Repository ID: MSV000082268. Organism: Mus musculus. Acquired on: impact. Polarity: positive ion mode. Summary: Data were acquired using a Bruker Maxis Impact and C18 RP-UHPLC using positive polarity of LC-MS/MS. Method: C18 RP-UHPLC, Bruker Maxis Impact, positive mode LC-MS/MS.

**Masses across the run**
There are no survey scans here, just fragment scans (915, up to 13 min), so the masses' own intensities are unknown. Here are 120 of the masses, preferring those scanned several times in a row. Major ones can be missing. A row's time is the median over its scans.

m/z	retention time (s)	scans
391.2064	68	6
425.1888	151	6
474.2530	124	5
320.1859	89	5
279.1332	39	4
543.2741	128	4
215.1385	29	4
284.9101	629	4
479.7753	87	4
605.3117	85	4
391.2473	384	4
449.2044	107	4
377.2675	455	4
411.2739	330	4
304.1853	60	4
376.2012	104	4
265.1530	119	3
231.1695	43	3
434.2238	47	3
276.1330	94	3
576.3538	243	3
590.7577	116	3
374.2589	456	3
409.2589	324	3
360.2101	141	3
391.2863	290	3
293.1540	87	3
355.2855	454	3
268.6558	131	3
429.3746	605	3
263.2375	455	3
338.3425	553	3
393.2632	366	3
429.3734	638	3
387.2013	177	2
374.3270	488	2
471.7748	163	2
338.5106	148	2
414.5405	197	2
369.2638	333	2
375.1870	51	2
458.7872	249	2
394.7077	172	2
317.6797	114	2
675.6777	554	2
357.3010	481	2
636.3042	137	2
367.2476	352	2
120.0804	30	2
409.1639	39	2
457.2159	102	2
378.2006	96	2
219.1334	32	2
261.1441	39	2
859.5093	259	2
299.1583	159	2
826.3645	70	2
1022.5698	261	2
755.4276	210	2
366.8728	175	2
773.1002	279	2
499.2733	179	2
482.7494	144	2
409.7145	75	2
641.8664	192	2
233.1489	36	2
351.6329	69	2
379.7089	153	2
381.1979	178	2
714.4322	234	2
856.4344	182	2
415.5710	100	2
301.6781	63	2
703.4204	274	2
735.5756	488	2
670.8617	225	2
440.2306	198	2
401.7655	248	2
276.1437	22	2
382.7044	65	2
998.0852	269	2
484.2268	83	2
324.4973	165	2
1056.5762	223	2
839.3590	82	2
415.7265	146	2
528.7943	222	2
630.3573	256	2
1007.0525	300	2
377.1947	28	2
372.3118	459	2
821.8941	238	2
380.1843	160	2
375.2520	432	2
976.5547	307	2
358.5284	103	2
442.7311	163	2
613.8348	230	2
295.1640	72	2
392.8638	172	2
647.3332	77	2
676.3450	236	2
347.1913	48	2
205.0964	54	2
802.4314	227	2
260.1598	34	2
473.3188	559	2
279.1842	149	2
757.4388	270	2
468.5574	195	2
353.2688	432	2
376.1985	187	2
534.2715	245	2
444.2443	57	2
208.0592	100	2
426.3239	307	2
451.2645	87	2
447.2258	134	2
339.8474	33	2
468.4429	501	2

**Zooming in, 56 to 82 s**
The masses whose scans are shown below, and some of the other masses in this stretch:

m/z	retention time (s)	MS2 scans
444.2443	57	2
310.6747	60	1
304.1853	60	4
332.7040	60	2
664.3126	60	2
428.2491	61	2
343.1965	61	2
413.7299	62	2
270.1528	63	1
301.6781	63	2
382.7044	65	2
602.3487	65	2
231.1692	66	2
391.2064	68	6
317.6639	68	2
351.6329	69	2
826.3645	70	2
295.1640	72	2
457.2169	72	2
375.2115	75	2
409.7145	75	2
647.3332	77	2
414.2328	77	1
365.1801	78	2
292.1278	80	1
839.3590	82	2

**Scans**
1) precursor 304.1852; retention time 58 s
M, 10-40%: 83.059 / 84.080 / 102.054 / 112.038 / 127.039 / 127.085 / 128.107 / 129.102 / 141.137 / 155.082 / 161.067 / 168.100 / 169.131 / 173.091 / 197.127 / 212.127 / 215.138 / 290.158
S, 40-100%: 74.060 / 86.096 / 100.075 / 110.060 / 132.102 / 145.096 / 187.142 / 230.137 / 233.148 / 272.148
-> Likely formula C13H25N3O5 ([M+H]+, ion C13H26N3O5+). A better scan would help confirm this. (p = 0.71).
Annotated peaks: 74.060: C3H8NO+ | 83.059: C4H7N2+ | 84.080: C5H10N+ | 86.096: C5H12N+ | 100.075: C5H10NO+ | 102.054: C4H8NO2+ | 110.060: C6H8NO+ loss of C7H18N2O4 | 112.038: C5H6NO2+ loss of C8H20N2O3 | 127.039: C6H7O3+ loss of C7H19N3O2 | 128.107: C7H14NO+ loss of C6H12N2O4 | 129.102: C6H13N2O+ loss of C7H13NO4 | 132.102: C6H14NO2+ loss of C7H12N2O3 | 145.096: C6H13N2O2+ loss of C7H13NO3 | 155.082: C7H11N2O2+ loss of C6H15NO3 | 173.091: C7H13N2O3+ loss of C6H13NO2 | 197.127: C10H17N2O2+ loss of C3H9NO3 | 212.127: C11H18NO3+ loss of C2H8N2O2 | 215.138: C10H19N2O3+ loss of C3H7NO2 | 230.137: C11H20NO4+ loss of C2H6N2O | 233.148: C10H21N2O4+ loss of C3H5NO
Possible structures for C13H25N3O5 [M+H]+ (probability): 0.11 Ala-Thr-Leu, CC(C)CC(NC(=O)C(NC(=O)C(C)N)C(C)O)C(=O)O | 0.04 Ala-Thr-Ile, CCC(C)C(NC(=O)C(NC(=O)C(C)N)C(C)O)C(=O)O | 0.85 none of these

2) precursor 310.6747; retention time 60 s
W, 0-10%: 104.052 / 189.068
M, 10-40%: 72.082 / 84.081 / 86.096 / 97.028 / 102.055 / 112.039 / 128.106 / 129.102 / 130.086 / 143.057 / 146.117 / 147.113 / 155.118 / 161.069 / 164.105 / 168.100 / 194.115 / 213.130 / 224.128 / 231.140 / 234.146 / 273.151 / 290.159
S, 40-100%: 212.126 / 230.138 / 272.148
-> Small ions: 102.055 C4H8NO2+, 86.096 C5H12N+, 84.081 C5H10N+, 72.082 C4H10N+.

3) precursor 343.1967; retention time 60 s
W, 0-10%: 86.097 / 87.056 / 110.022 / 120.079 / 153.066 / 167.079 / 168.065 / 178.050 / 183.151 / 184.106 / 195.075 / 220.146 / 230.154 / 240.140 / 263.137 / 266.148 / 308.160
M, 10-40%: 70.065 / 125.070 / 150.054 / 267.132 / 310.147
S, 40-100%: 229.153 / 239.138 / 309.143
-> Tentative composition C15H27N4O5+. (p = 0.77).
Annotated peaks: 70.065: C4H8N+ | 86.097: C5H12N+ | 87.056: C3H7N2O+ | 125.070: C6H9N2O+ | 150.054: C8H8NO2+ loss of C7H19N3O3 | 153.066: C7H9N2O2+ loss of C8H18N2O3 | 168.065: C8H10NO3+ loss of C7H17N3O2 | 178.050: C9H8NO3+ | 183.151: C10H19N2O+ loss of C5H8N2O4 | 195.075: C9H11N2O3+ loss of C6H16N2O2 | 229.153: C11H21N2O3+ loss of C4H6N2O2 | 239.138: C12H19N2O3+ loss of C3H8N2O2 | 266.148: C13H20N3O3+ loss of C2H7NO2 | 308.160: C15H22N3O4+ loss of H2O + NH3

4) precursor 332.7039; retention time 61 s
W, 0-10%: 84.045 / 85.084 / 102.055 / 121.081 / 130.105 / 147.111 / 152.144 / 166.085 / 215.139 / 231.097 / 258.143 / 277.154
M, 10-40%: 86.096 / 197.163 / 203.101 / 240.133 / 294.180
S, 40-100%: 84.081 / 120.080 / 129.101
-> Small ions: 102.055 C4H8NO2+, 86.096 C5H12N+, 84.081 C5H10N+, 84.045 C4H6NO+. Possible markers: 86.096 (leucine or isoleucine immonium), 84.081 (lysine or pipecolate immonium).

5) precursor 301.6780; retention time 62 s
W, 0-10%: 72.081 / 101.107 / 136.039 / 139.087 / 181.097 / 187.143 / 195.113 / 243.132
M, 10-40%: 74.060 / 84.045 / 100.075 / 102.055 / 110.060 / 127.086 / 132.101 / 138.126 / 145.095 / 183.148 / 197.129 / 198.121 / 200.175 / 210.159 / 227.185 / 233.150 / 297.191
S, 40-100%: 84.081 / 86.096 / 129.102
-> Small ions: 101.107 C5H13N2+, 86.096 C5H12N+, 84.081 C5H10N+, 84.045 C4H6NO+, 74.060 C3H8NO+, 72.081 C4H10N+. Possible markers: 86.096 (leucine or isoleucine immonium), 84.081 (lysine or pipecolate immonium), 84.045 (glutamate or glutamine fragment).

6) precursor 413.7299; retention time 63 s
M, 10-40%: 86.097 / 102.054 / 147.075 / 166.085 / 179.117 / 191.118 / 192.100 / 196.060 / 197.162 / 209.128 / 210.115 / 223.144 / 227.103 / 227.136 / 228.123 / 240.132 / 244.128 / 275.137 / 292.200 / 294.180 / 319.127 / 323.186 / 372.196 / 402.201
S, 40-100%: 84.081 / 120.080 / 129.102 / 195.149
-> Small ions: 147.075 C5H11N2O3+, 102.054 C4H8NO2+, 86.097 C5H12N+, 84.081 C5H10N+. Possible markers: 86.097 (leucine or isoleucine immonium), 84.081 (lysine or pipecolate immonium).

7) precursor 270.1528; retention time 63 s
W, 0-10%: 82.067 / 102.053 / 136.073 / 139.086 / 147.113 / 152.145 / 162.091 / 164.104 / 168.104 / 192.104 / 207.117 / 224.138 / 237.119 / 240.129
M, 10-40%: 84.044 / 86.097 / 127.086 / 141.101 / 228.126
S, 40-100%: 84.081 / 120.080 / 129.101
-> Small ions: 152.145 C10H18N+, 86.097 C5H12N+, 84.081 C5H10N+. Possible markers: 84.081 (lysine or pipecolate immonium).

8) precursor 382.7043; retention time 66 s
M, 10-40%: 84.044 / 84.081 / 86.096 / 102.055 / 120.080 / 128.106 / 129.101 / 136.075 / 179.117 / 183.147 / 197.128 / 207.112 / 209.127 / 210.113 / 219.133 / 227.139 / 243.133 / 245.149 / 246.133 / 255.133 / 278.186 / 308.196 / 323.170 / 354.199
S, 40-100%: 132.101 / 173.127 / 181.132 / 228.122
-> Small ions: 102.055 C4H8NO2+, 86.096 C5H12N+, 84.081 C5H10N+. Possible markers: 86.096 (leucine or isoleucine immonium), 84.081 (lysine or pipecolate immonium).

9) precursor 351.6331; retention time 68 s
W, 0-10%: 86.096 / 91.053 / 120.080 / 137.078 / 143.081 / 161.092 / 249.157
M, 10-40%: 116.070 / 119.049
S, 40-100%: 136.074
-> Small ions: 116.070 C5H10NO2+, 86.096 C5H12N+.

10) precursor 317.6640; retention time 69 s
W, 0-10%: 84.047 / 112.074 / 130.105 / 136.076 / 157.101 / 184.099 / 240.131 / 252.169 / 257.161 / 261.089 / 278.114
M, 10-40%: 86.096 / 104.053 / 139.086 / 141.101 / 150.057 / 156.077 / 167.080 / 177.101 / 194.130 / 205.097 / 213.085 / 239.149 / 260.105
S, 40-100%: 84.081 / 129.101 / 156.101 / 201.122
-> Small ions: 86.096 C5H12N+, 84.081 C5H10N+. Possible markers: 86.096 (leucine or isoleucine immonium), 84.081 (lysine or pipecolate immonium).

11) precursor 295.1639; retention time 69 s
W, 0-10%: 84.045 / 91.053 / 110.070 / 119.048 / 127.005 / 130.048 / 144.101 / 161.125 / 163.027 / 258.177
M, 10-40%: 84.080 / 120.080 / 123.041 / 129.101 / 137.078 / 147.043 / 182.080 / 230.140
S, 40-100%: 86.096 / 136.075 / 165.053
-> [M+H]+ of C15H22N2O4; a weak lead is H-Leu-Tyr-OH, CC(C)CC(N)C(=O)NC(Cc1ccc(O)cc1)C(=O)O or something close to it. (p = 0.56). Class: Carboxylic acids and derivatives.
Annotated peaks: 84.045: C4H6NO+ | 84.080: C5H10N+ | 86.096: C5H12N+ | 91.053: C7H7+ | 123.041: C2H7N2O4+ loss of C13H16 | 136.075: C8H10NO+ loss of C7H13NO3 | 144.101: C7H14NO2+ loss of C8H9NO2 | 230.140: C11H20NO4+ loss of C4H3N

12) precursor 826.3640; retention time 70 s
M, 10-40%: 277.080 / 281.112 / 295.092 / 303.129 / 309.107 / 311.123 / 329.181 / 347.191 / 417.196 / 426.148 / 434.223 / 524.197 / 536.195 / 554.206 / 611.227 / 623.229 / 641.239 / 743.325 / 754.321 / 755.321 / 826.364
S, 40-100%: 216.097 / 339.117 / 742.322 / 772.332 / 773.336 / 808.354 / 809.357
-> Losses from the precursor: H2O to 808.354, 3 H2O to 772.332.

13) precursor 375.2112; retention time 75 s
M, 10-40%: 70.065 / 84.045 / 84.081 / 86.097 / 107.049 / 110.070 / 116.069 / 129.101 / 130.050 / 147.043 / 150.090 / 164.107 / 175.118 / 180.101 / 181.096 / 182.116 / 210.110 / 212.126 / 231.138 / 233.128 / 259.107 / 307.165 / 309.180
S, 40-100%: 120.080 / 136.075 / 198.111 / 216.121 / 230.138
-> Small ions: 130.050 C5H8NO3+, 86.097 C5H12N+, 84.081 C5H10N+, 84.045 C4H6NO+, 70.065 C4H8N+. Possible markers: 86.097 (leucine or isoleucine immonium), 84.081 (lysine or pipecolate immonium), 70.065 (proline immonium).

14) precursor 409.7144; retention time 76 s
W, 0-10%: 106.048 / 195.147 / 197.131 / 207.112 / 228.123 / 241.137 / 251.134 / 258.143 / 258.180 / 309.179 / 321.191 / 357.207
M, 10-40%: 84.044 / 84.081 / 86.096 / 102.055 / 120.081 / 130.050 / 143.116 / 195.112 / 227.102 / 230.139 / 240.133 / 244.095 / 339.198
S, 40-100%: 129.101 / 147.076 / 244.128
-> Small ions: 147.076 C5H11N2O3+, 102.055 C4H8NO2+, 86.096 C5H12N+, 84.081 C5H10N+. Possible markers: 86.096 (leucine or isoleucine immonium), 84.081 (lysine or pipecolate immonium).

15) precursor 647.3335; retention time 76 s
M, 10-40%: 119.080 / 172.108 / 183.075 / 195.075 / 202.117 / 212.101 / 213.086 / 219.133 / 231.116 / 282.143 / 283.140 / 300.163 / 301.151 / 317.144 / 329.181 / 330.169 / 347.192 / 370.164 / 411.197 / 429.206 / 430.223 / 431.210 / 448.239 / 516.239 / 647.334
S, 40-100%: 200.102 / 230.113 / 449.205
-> Likely formula C26H46N8O11 ([M+H]+, ion C26H47N8O11+). A better scan would help confirm this. (p = 0.84).
Annotated peaks: 172.108: C7H14N3O2+ | 370.164: C16H24N3O7+ | 516.239: C20H34N7O9+ loss of C6H13NO2 | 647.334: C26H47N8O11+ precursor
Possible structures for C26H46N8O11 [M+H]+ (probability): 0.16 CC(C)CC(NC(=O)C(CO)NC(=O)C(CCC(N)=O)NC(=O)C(NC(=O)C(CCC(N)=O)NC(=O)C(C)N)C(C)O)C(=O)O (in silico) | 0.84 none of these

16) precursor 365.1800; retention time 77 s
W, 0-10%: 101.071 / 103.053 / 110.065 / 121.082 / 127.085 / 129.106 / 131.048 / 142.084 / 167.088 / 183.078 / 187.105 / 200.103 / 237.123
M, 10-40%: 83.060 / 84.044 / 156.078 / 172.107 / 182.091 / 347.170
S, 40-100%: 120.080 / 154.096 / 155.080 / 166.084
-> Losses from the precursor: H2O to 347.170. Small ions: 101.071 C4H9N2O+, 83.060 C4H7N2+.

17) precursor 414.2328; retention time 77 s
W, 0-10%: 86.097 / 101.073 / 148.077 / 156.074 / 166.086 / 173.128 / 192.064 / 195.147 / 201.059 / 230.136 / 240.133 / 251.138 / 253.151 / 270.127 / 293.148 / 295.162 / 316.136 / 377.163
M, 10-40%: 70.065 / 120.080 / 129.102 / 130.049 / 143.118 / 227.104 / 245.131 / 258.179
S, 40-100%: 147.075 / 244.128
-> Small ions: 147.075 C5H11N2O3+, 86.097 C5H12N+, 70.065 C4H8N+.

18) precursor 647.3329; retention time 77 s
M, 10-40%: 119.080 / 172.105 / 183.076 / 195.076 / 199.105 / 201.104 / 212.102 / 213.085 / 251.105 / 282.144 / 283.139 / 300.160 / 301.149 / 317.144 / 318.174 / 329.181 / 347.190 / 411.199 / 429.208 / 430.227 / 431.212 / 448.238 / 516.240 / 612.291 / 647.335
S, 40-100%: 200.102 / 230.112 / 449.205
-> Likely formula C26H46N8O11 ([M+H]+, ion C26H47N8O11+). A better scan would help confirm this. (p = 0.80).
Annotated peaks: 449.205: C20H33O11+ loss of C6H14N8 | 516.240: C20H34N7O9+ loss of C6H13NO2 | 647.335: C26H47N8O11+ precursor
Possible structures for C26H46N8O11 [M+H]+ (probability): 0.14 CC(C)CC(NC(=O)C(CO)NC(=O)C(CCC(N)=O)NC(=O)C(NC(=O)C(CCC(N)=O)NC(=O)C(C)N)C(C)O)C(=O)O (in silico) | 0.86 none of these

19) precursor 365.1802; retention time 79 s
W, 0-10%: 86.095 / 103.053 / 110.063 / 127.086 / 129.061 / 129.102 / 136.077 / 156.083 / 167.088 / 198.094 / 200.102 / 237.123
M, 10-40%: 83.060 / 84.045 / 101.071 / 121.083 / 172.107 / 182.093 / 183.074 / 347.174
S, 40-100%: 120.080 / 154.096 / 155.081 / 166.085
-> Small ions: 101.071 C4H9N2O+, 84.045 C4H6NO+. Possible markers: 84.045 (glutamate or glutamine fragment).

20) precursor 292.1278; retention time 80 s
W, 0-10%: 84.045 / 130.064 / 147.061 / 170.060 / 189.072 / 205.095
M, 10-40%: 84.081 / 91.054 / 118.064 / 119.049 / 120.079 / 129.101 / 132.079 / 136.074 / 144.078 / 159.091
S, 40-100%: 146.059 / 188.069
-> Ion formula C14H18N3O4+; adduct and structure open. (p = 0.99). Class: Carboxylic acids and derivatives.
Annotated peaks: 84.045: C4H6NO+ | 84.081: C5H10N+ | 91.054: C7H7+ | 118.064: C8H8N+ loss of C6H10N2O4 | 119.049: C8H7O+ loss of C6H11N3O3 | 129.101: C6H13N2O+ loss of C8H5NO3 | 136.074: C8H10NO+ loss of C6H8N2O3 | 159.091: C10H11N2+ loss of C4H7NO4 | 170.060: C11H8NO+ loss of C3H10N2O3

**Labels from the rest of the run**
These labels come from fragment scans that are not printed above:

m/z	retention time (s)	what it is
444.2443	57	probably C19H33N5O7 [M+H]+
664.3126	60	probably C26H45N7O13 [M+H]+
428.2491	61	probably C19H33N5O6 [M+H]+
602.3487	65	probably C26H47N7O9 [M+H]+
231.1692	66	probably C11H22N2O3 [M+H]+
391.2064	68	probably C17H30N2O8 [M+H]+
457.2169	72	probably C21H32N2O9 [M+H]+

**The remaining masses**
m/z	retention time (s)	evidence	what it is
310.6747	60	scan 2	unlabelled
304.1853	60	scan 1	probably C13H25N3O5 [M+H]+
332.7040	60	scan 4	unlabelled
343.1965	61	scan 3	tentatively C15H27N4O5+
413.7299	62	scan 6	unlabelled
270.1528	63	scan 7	unlabelled
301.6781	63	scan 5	unlabelled
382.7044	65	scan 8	unlabelled
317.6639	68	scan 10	unlabelled
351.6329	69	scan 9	unlabelled
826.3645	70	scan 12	unlabelled
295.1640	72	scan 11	tentatively H-Leu-Tyr-OH or an isomer, C15H22N2O4 [M+H]+
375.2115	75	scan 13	unlabelled
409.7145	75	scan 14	unlabelled
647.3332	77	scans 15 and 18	probably C26H46N8O11 [M+H]+
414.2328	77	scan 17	unlabelled
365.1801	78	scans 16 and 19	unlabelled
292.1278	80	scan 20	C14H18N3O4+
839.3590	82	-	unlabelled